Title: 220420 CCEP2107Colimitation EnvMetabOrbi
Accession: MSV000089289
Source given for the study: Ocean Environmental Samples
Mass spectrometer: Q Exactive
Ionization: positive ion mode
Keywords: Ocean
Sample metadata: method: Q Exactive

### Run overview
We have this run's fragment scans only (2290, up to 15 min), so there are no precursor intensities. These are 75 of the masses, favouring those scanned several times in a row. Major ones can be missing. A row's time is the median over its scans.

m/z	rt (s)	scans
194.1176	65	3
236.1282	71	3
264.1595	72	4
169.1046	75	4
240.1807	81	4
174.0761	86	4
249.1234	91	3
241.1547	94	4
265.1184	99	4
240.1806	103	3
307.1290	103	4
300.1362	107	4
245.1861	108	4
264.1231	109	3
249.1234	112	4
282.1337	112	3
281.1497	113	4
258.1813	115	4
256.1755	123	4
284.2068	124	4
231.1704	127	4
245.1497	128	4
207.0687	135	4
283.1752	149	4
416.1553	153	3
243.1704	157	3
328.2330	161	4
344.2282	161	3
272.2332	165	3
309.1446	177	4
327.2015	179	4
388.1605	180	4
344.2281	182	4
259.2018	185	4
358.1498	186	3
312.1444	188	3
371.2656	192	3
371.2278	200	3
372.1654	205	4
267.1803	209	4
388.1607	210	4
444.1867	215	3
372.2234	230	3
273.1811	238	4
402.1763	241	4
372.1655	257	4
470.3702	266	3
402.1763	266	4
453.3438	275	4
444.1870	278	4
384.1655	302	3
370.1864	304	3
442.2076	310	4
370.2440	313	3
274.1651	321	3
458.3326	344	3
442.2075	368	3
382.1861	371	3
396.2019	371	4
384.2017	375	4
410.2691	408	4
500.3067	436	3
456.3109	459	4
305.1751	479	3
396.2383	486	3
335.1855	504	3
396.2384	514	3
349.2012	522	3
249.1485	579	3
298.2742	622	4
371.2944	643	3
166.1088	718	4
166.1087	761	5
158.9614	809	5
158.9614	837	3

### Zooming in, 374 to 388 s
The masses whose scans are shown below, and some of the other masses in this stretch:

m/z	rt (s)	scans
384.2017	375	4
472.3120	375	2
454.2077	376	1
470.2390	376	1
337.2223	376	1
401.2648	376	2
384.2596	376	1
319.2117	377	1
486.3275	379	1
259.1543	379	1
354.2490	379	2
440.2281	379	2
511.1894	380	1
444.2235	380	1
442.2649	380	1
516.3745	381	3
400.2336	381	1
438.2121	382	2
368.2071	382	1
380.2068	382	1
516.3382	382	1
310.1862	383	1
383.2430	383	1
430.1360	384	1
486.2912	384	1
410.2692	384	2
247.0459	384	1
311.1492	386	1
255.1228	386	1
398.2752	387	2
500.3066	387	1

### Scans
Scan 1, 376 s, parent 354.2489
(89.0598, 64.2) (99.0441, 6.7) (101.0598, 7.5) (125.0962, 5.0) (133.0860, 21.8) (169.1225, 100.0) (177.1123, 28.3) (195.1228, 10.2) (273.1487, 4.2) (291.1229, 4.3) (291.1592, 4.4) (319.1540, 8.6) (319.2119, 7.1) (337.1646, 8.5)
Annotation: Ion C16H36NO7+, likely [M+NH4]+ of C16H32O7; structure open. Confidence 0.99.
Peak assignments: 319.2119 C16H31O6+ loss of H2O + NH3 | 195.1228 C8H19O5+ | 177.1123 C8H17O4+ | 169.1225 C10H17O2+ | 133.0860 C6H13O3+ | 125.0962 C8H13O+ | 101.0598 C5H9O2+ | 99.0441 C5H7O2+ | 89.0598 C4H9O2+

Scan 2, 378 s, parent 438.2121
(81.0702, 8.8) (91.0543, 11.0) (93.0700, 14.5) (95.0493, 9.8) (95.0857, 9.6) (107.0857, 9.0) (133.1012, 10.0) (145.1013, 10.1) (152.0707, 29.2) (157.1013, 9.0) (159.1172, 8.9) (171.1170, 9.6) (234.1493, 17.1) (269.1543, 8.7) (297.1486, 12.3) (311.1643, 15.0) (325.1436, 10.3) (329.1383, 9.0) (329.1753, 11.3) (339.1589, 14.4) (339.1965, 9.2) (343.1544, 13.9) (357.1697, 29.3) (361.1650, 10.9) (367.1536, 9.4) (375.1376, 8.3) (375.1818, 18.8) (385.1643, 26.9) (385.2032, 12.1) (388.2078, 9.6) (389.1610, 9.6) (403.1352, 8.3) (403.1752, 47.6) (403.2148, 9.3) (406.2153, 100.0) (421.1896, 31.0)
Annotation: The ion is C22H32NO8+. Confidence 0.99.
Peak assignments: 403.1752 C22H27O7+ loss of H2O + NH3 | 385.1643 C22H25O6+ loss of 2 H2O + NH3 | 367.1536 C22H23O5+ | 361.1650 C20H25O6+ loss of C2H7NO2 | 357.1697 C21H25O5+ | 343.1544 C20H23O5+ | 339.1589 C21H23O4+ | 329.1753 C20H25O4+ | 329.1383 C19H21O5+ | 325.1436 C20H21O4+ | 311.1643 C20H23O3+ | 297.1486 C19H21O3+ | 269.1543 C18H21O2+ | 234.1493 C14H20NO2+ | 171.1170 C13H15+ | 159.1172 C12H15+ | 157.1013 C12H13+ | 152.0707 C8H10NO2+ | 145.1013 C11H13+ | 133.1012 C10H13+ | 107.0857 C8H11+ | 95.0857 C7H11+ | 95.0493 C6H7O+ | 93.0700 C7H9+ | 91.0543 C7H7+ | 81.0702 C6H9+

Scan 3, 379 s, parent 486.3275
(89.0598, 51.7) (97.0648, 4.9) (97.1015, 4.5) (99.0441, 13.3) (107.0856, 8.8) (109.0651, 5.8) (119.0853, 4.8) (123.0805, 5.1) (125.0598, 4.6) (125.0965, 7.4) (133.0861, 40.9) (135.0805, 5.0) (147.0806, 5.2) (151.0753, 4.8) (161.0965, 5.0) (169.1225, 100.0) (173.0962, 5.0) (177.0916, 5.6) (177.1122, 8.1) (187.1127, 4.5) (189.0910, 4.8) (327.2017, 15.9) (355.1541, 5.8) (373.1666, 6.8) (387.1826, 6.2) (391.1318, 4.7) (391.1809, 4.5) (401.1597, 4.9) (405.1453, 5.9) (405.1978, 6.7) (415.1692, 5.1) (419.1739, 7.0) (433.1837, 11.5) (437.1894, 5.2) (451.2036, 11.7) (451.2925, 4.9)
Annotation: Ion C22H48NO10+, likely [M+NH4]+ of C22H44O10; structure open. Confidence 0.95. Class: Fatty Acyls.
Peak assignments: 327.2017 C14H31O8+ | 189.0910 C12H13O2+ | 187.1127 C13H15O+ | 177.1122 C8H17O4+ | 177.0916 C11H13O2+ | 173.0962 C12H13O+ | 169.1225 C10H17O2+ | 161.0965 C11H13O+ | 151.0753 C9H11O2+ | 147.0806 C10H11O+ | 135.0805 C9H11O+ | 133.0861 C6H13O3+ | 125.0965 C8H13O+ | 125.0598 C7H9O2+ | 123.0805 C8H11O+ | 119.0853 C9H11+ | 109.0651 C7H9O+ | 107.0856 C8H11+ | 99.0441 C5H7O2+ | 97.1015 C7H13+ | 97.0648 C6H9O+ | 89.0598 C4H9O2+

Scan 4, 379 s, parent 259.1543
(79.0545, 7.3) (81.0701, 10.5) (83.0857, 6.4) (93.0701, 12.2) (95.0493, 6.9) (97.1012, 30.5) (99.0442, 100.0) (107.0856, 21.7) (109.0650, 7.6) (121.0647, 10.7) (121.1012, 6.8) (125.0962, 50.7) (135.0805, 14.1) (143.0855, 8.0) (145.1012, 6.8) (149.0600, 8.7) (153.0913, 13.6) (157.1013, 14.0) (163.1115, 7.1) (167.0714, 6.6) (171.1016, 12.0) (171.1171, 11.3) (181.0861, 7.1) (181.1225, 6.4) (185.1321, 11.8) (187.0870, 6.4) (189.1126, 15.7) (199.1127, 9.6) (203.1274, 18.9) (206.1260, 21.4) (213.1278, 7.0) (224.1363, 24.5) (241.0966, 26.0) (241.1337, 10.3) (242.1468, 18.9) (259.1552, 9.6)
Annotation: The ion is C13H23O5+. Confidence 0.91.
Peak assignments: 259.1552 C13H23O5+ (precursor) | 203.1274 C10H19O4+ loss of C3H4O | 189.1126 C9H17O4+ loss of C4H6O | 181.1225 C11H17O2+ loss of C2H6O3 | 181.0861 C10H13O3+ | 171.1016 C9H15O3+ loss of C4H8O2 | 163.1115 C11H15O+ | 157.1013 C12H13+ | 153.0913 C9H13O2+ | 145.1012 C11H13+ | 143.0855 C11H11+ | 135.0805 C9H11O+ | 125.0962 C8H13O+ | 121.1012 C9H13+ | 121.0647 C8H9O+ | 109.0650 C7H9O+ | 107.0856 C8H11+ | 99.0442 C5H7O2+ | 97.1012 C7H13+ | 95.0493 C6H7O+ | 93.0701 C7H9+ | 83.0857 C6H11+ | 81.0701 C6H9+ | 79.0545 C6H7+
Possible structures for C13H22O5 [M+H]+ (probability): O=C(O)CCCCCCCC(=O)OCC=CCO (in silico) (6%) | 10-(oxiran-2-ylmethoxy)-10-oxodecanoic acid, O=C(O)CCCCCCCCC(=O)OCC1CO1 (5%) | something else (89%)

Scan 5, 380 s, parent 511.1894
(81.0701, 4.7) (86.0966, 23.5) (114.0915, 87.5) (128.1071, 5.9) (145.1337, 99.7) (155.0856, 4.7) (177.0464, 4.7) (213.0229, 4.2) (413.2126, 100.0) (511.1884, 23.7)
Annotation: Mass differences fit H3PO4 to 413.2126. Fragments with one fitting formula: 145.1337 C7H17N2O+, 128.1071 C7H14NO+, 114.0915 C6H12NO+, 86.0966 C5H12N+. Possible markers: 86.0966 (leucine or isoleucine immonium).

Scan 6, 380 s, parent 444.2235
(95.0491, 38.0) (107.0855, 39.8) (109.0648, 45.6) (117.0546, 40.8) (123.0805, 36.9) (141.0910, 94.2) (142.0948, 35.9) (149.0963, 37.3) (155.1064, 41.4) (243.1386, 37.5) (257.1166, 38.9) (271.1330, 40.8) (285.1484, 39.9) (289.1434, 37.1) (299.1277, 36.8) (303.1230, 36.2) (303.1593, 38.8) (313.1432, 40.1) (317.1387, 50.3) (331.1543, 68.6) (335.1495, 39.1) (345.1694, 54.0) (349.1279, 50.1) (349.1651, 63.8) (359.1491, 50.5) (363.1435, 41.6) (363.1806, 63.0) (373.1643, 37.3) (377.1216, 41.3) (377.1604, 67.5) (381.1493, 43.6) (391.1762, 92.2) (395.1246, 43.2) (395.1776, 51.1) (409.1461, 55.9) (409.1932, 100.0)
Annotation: Ion C21H34NO9+, likely [M+NH4]+ of C21H30O9; structure open. Confidence 0.94.
Peak assignments: 391.1762 C21H27O7+ loss of 2 H2O + NH3 | 377.1604 C20H25O7+ | 373.1643 C21H25O6+ | 363.1806 C20H27O6+ | 363.1435 C19H23O7+ | 359.1491 C20H23O6+ | 349.1651 C19H25O6+ | 349.1279 C18H21O7+ | 345.1694 C20H25O5+ | 335.1495 C18H23O6+ | 331.1543 C19H23O5+ | 317.1387 C18H21O5+ | 313.1432 C19H21O4+ | 303.1593 C18H23O4+ | 299.1277 C18H19O4+ | 285.1484 C18H21O3+ | 243.1386 C16H19O2+ | 155.1064 C9H15O2+ | 149.0963 C10H13O+ | 141.0910 C8H13O2+ | 123.0805 C8H11O+ | 117.0546 C5H9O3+ | 109.0648 C7H9O+ | 107.0855 C8H11+ | 95.0491 C6H7O+

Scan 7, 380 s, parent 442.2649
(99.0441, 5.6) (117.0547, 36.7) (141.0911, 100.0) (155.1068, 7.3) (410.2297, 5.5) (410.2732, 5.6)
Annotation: Ion C19H40NO10+, likely [M+NH4]+ of C19H36O10; structure open. Confidence 0.95.
Peak assignments: 155.1068 C9H15O2+ | 141.0911 C8H13O2+ | 117.0547 C5H9O3+ | 99.0441 C5H7O2+

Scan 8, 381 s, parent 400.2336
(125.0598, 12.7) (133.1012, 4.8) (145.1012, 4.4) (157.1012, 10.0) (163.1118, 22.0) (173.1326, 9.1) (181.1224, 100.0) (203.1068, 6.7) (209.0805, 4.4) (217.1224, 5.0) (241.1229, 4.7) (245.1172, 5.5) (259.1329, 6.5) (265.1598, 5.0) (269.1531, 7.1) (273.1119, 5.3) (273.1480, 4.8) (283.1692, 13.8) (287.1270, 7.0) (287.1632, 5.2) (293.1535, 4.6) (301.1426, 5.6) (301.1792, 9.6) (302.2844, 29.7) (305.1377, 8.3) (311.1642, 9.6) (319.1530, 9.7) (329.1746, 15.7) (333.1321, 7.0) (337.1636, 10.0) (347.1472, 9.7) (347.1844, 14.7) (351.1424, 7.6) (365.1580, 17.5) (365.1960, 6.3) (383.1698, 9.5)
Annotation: Ion C20H34NO7+, likely [M+NH4]+ of C20H30O7; structure open. Confidence 0.94.
Peak assignments: 365.1960 C20H29O6+ loss of H2O + NH3 | 329.1746 C20H25O4+ | 311.1642 C20H23O3+ | 305.1377 C17H21O5+ | 301.1792 C19H25O3+ | 287.1270 C17H19O4+ | 283.1692 C19H23O2+ | 273.1480 C17H21O3+ | 269.1531 C18H21O2+ | 265.1598 C19H21O+ | 217.1224 C14H17O2+ | 209.0805 C11H13O4+ | 203.1068 C13H15O2+ | 181.1224 C11H17O2+ | 173.1326 C13H17+ | 163.1118 C11H15O+ | 157.1012 C12H13+ | 145.1012 C11H13+ | 133.1012 C10H13+ | 125.0598 C7H9O2+

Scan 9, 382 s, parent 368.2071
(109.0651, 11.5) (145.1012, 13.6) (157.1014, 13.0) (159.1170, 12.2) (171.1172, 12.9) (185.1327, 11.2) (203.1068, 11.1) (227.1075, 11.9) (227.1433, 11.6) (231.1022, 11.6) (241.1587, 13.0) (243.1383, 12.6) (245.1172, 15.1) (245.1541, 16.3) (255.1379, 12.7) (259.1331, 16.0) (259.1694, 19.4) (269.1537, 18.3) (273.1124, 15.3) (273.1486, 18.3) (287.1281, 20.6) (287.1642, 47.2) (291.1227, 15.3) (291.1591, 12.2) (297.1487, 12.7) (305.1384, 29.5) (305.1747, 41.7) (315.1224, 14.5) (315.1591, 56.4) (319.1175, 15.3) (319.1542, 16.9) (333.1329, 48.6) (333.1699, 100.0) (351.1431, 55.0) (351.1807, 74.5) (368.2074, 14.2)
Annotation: Ion C19H30NO6+, likely [M+NH4]+ of C19H26O6; structure open. Confidence 0.98.
Peak assignments: 368.2074 C19H30NO6+ (precursor) | 351.1807 C19H27O6+ loss of NH3 | 333.1699 C19H25O5+ loss of H2O + NH3 | 319.1542 C18H23O5+ | 315.1591 C19H23O4+ loss of 2 H2O + NH3 | 305.1747 C18H25O4+ loss of CH5NO2 | 305.1384 C17H21O5+ | 297.1487 C19H21O3+ | 291.1591 C17H23O4+ loss of C2H7NO2 | 291.1227 C16H19O5+ | 287.1642 C18H23O3+ | 287.1281 C17H19O4+ | 273.1486 C17H21O3+ | 273.1124 C16H17O4+ | 269.1537 C18H21O2+ | 259.1694 C17H23O2+ | 259.1331 C16H19O3+ | 255.1379 C17H19O2+ | 245.1541 C16H21O2+ | 243.1383 C16H19O2+ | 241.1587 C17H21O+ | 227.1433 C16H19O+ | 203.1068 C13H15O2+ | 185.1327 C14H17+ | 171.1172 C13H15+ | 159.1170 C12H15+ | 157.1014 C12H13+ | 145.1012 C11H13+ | 109.0651 C7H9O+

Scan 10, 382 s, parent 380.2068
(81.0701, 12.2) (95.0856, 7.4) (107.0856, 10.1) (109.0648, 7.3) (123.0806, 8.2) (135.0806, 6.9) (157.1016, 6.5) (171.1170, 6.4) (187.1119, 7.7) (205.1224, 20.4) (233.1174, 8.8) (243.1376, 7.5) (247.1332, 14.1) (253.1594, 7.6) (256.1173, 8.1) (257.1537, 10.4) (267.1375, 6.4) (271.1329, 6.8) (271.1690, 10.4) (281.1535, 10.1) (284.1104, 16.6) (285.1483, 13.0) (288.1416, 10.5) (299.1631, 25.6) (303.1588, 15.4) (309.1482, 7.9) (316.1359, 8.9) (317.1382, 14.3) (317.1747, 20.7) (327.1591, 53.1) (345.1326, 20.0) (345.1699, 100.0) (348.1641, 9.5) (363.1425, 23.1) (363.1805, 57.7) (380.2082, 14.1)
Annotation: Ion C20H30NO6+, likely [M+NH4]+ of C20H26O6; structure open. Confidence 0.97.
Peak assignments: 380.2082 C20H30NO6+ (precursor) | 363.1805 C20H27O6+ loss of NH3 | 345.1699 C20H25O5+ loss of H2O + NH3 | 327.1591 C20H23O4+ loss of 2 H2O + NH3 | 317.1747 C19H25O4+ loss of CH5NO2 | 317.1382 C18H21O5+ | 309.1482 C20H21O3+ | 303.1588 C18H23O4+ loss of C2H7NO2 | 285.1483 C18H21O3+ | 281.1535 C19H21O2+ | 271.1690 C18H23O2+ | 271.1329 C17H19O3+ | 267.1375 C18H19O2+ | 257.1537 C17H21O2+ | 256.1173 C12H18NO5+ | 253.1594 C18H21O+ | 247.1332 C15H19O3+ | 243.1376 C16H19O2+ | 233.1174 C14H17O3+ | 205.1224 C13H17O2+ | 187.1119 C13H15O+ | 171.1170 C13H15+ | 157.1016 C12H13+ | 135.0806 C9H11O+ | 123.0806 C8H11O+ | 109.0648 C7H9O+ | 107.0856 C8H11+ | 95.0856 C7H11+ | 81.0701 C6H9+

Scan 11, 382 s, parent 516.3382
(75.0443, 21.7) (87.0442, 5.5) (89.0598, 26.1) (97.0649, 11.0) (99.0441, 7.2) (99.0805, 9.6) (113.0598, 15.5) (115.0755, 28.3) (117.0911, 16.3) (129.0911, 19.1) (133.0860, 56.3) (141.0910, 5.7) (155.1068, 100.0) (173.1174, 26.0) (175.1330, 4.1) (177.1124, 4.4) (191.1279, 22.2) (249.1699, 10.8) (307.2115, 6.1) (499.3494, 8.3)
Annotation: Ion C23H50NO11+, likely [M+NH4]+ of C23H46O11; structure open. Confidence 0.91.
Peak assignments: 307.2115 C15H31O6+ | 249.1699 C12H25O5+ | 191.1279 C9H19O4+ | 177.1124 C8H17O4+ | 175.1330 C9H19O3+ | 173.1174 C9H17O3+ | 155.1068 C9H15O2+ | 141.0910 C8H13O2+ | 133.0860 C6H13O3+ | 129.0911 C7H13O2+ | 117.0911 C6H13O2+ | 115.0755 C6H11O2+ | 113.0598 C6H9O2+ | 99.0805 C6H11O+ | 99.0441 C5H7O2+ | 97.0649 C6H9O+ | 89.0598 C4H9O2+ | 87.0442 C4H7O2+ | 75.0443 C3H7O2+

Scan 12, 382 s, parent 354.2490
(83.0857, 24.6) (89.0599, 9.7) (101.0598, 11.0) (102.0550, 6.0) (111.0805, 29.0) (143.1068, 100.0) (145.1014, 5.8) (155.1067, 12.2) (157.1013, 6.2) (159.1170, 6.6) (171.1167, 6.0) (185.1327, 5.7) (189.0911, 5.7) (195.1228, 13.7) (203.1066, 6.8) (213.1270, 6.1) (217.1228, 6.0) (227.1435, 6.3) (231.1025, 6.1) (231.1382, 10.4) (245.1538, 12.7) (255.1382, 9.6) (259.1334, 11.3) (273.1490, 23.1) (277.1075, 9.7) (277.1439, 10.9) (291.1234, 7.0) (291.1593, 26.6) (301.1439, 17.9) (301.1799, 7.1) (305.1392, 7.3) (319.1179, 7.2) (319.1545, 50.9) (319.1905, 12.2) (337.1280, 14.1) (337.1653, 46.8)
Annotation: Ion C16H36NO7+, likely [M+NH4]+ of C16H32O7; structure open. Much of the strong signal is not assigned to this ion.

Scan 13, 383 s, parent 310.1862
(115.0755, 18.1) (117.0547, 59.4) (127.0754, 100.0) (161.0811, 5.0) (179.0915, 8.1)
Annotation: Tentative formulas, best first: C13H28NO7+, score 0.71. The first would be C13H24O7 as [M+NH4]+. Under C13H28NO7+: assigned ions: 179.0915 C7H15O5+, 161.0811 C7H13O4+, 127.0754 C7H11O2+, 117.0547 C5H9O3+, 115.0755 C6H11O2+.

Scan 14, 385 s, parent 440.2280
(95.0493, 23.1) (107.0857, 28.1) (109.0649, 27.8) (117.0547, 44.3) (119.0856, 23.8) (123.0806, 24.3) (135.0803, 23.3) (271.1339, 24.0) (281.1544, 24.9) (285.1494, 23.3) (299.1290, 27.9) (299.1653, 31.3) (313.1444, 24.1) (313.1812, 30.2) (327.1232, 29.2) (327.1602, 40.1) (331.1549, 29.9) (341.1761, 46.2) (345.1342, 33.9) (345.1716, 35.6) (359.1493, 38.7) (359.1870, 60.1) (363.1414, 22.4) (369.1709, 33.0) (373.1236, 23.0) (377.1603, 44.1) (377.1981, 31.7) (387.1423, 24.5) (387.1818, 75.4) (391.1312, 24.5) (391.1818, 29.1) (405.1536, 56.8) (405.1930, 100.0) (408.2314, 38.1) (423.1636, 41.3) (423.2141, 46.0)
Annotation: Ion C22H34NO8+, likely [M+NH4]+ of C22H30O8; structure open.

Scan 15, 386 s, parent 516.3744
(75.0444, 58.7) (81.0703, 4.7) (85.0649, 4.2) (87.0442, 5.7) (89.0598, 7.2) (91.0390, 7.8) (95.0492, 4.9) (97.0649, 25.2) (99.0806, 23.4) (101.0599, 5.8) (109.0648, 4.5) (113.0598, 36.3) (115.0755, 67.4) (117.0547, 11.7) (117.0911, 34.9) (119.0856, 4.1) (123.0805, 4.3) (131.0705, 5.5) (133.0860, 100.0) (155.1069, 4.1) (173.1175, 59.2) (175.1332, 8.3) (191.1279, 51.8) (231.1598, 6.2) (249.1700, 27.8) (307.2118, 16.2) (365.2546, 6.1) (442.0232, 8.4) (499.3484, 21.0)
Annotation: Ion C24H54NO10+, likely [M+NH4]+ of C24H50O10; structure open. Confidence 0.95.
Peak assignments: 499.3484 C24H51O10+ loss of NH3 | 249.1700 C12H25O5+ | 231.1598 C12H23O4+ | 191.1279 C9H19O4+ | 175.1332 C9H19O3+ | 173.1175 C9H17O3+ | 155.1069 C9H15O2+ | 133.0860 C6H13O3+ | 131.0705 C6H11O3+ | 123.0805 C8H11O+ | 119.0856 C9H11+ | 117.0911 C6H13O2+ | 117.0547 C5H9O3+ | 115.0755 C6H11O2+ | 113.0598 C6H9O2+ | 109.0648 C7H9O+ | 101.0599 C5H9O2+ | 99.0806 C6H11O+ | 97.0649 C6H9O+ | 95.0492 C6H7O+ | 91.0390 C3H7O3+ | 89.0598 C4H9O2+ | 87.0442 C4H7O2+ | 85.0649 C5H9O+ | 81.0703 C6H9+ | 75.0444 C3H7O2+

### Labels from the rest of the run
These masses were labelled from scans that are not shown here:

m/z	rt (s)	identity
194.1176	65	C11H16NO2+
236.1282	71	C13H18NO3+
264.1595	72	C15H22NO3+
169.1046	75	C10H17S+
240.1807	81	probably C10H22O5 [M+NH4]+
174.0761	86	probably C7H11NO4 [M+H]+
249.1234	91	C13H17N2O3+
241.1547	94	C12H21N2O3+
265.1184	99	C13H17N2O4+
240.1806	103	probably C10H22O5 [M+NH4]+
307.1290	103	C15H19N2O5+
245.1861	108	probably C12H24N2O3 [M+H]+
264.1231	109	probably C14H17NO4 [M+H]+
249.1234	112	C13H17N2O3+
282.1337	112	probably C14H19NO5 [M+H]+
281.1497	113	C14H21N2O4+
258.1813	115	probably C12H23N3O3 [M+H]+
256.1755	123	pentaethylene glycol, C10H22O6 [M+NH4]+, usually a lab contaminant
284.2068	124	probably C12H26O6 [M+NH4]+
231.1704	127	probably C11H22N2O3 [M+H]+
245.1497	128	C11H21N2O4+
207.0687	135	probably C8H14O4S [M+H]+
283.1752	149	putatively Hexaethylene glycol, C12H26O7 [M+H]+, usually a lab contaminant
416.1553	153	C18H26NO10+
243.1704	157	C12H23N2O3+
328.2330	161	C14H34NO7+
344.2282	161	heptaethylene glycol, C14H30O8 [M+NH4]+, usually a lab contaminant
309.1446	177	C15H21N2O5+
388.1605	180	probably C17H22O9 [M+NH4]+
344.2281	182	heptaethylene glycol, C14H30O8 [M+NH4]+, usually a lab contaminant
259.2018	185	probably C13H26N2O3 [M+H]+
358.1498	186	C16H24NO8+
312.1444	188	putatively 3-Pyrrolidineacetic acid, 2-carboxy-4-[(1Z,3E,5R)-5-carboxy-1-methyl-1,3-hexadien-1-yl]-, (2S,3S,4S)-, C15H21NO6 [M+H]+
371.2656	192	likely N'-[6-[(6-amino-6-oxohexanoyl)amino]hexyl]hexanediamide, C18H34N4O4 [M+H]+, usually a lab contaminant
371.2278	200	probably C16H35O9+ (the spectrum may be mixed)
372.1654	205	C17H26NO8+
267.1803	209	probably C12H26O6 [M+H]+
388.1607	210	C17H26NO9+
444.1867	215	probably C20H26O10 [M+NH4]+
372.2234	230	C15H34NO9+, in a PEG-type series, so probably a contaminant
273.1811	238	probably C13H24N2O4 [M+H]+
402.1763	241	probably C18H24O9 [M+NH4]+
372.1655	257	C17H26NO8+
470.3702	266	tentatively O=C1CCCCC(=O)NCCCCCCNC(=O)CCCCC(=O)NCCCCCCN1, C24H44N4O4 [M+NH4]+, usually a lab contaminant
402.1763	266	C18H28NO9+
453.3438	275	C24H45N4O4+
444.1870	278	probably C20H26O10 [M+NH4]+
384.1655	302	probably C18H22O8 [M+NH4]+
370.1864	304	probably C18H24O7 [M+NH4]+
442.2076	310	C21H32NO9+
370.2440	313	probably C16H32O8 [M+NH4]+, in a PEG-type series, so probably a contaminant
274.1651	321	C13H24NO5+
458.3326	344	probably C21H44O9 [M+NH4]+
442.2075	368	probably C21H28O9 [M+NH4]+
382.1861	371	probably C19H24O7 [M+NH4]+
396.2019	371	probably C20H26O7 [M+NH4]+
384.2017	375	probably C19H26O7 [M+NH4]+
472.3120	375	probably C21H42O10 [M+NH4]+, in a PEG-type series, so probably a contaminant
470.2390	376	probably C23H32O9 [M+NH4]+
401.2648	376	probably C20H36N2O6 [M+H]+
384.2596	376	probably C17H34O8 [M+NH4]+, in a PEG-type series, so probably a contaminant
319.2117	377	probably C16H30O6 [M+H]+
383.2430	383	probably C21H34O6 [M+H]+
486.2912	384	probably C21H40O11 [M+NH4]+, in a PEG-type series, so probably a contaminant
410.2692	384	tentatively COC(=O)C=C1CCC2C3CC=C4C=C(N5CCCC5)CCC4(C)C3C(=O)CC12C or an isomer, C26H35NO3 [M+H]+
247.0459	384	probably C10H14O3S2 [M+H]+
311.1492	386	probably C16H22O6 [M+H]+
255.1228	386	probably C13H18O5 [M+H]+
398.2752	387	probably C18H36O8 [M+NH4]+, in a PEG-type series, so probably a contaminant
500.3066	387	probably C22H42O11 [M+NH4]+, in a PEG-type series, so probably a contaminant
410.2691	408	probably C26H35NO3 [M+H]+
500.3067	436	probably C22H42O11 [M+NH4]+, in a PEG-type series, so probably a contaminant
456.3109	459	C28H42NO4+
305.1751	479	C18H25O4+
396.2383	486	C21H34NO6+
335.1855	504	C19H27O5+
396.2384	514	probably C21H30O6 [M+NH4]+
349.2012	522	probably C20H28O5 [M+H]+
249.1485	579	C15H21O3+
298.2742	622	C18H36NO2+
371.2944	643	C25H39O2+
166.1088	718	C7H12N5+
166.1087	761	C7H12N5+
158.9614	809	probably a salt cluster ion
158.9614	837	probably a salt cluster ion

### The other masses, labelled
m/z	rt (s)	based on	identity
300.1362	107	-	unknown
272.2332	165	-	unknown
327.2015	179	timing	probably [M+H]+ of the molecule that gives 344.2281 (heptaethylene glycol), usually a lab contaminant
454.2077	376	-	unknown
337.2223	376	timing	probably [M+H]+ of the molecule that gives 354.2490 (C16H32O7), in a PEG-type series, so probably a contaminant
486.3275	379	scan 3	probably C22H44O10 [M+NH4]+, in a PEG-type series, so probably a contaminant
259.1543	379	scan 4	C13H23O5+
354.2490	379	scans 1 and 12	probably C16H32O7 [M+NH4]+, in a PEG-type series, so probably a contaminant
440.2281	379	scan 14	probably C22H30O8 [M+NH4]+
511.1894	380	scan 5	unknown
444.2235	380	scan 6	probably C21H30O9 [M+NH4]+
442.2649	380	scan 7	probably C19H36O10 [M+NH4]+, in a PEG-type series, so probably a contaminant
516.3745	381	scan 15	probably C24H50O10 [M+NH4]+
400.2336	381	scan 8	probably C20H30O7 [M+NH4]+
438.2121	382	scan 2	C22H32NO8+
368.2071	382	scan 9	probably C19H26O6 [M+NH4]+
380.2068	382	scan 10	probably C20H26O6 [M+NH4]+
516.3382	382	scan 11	probably C23H46O11 [M+NH4]+, in a PEG-type series, so probably a contaminant
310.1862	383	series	likely a PEG-type polymer or detergent, one of a series with steps of C2H4O
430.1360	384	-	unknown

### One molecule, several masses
- At 182 s, 2 masses probably come from one molecule, heptaethylene glycol (C14H30O8), usually a lab contaminant: 344.2281 [M+NH4]+ and 327.2015 [M+H]+.
- At 379 s, 2 masses probably come from one molecule, C16H32O7, in a PEG-type series, so probably a contaminant: 354.2490 [M+NH4]+ and 337.2223 [M+H]+.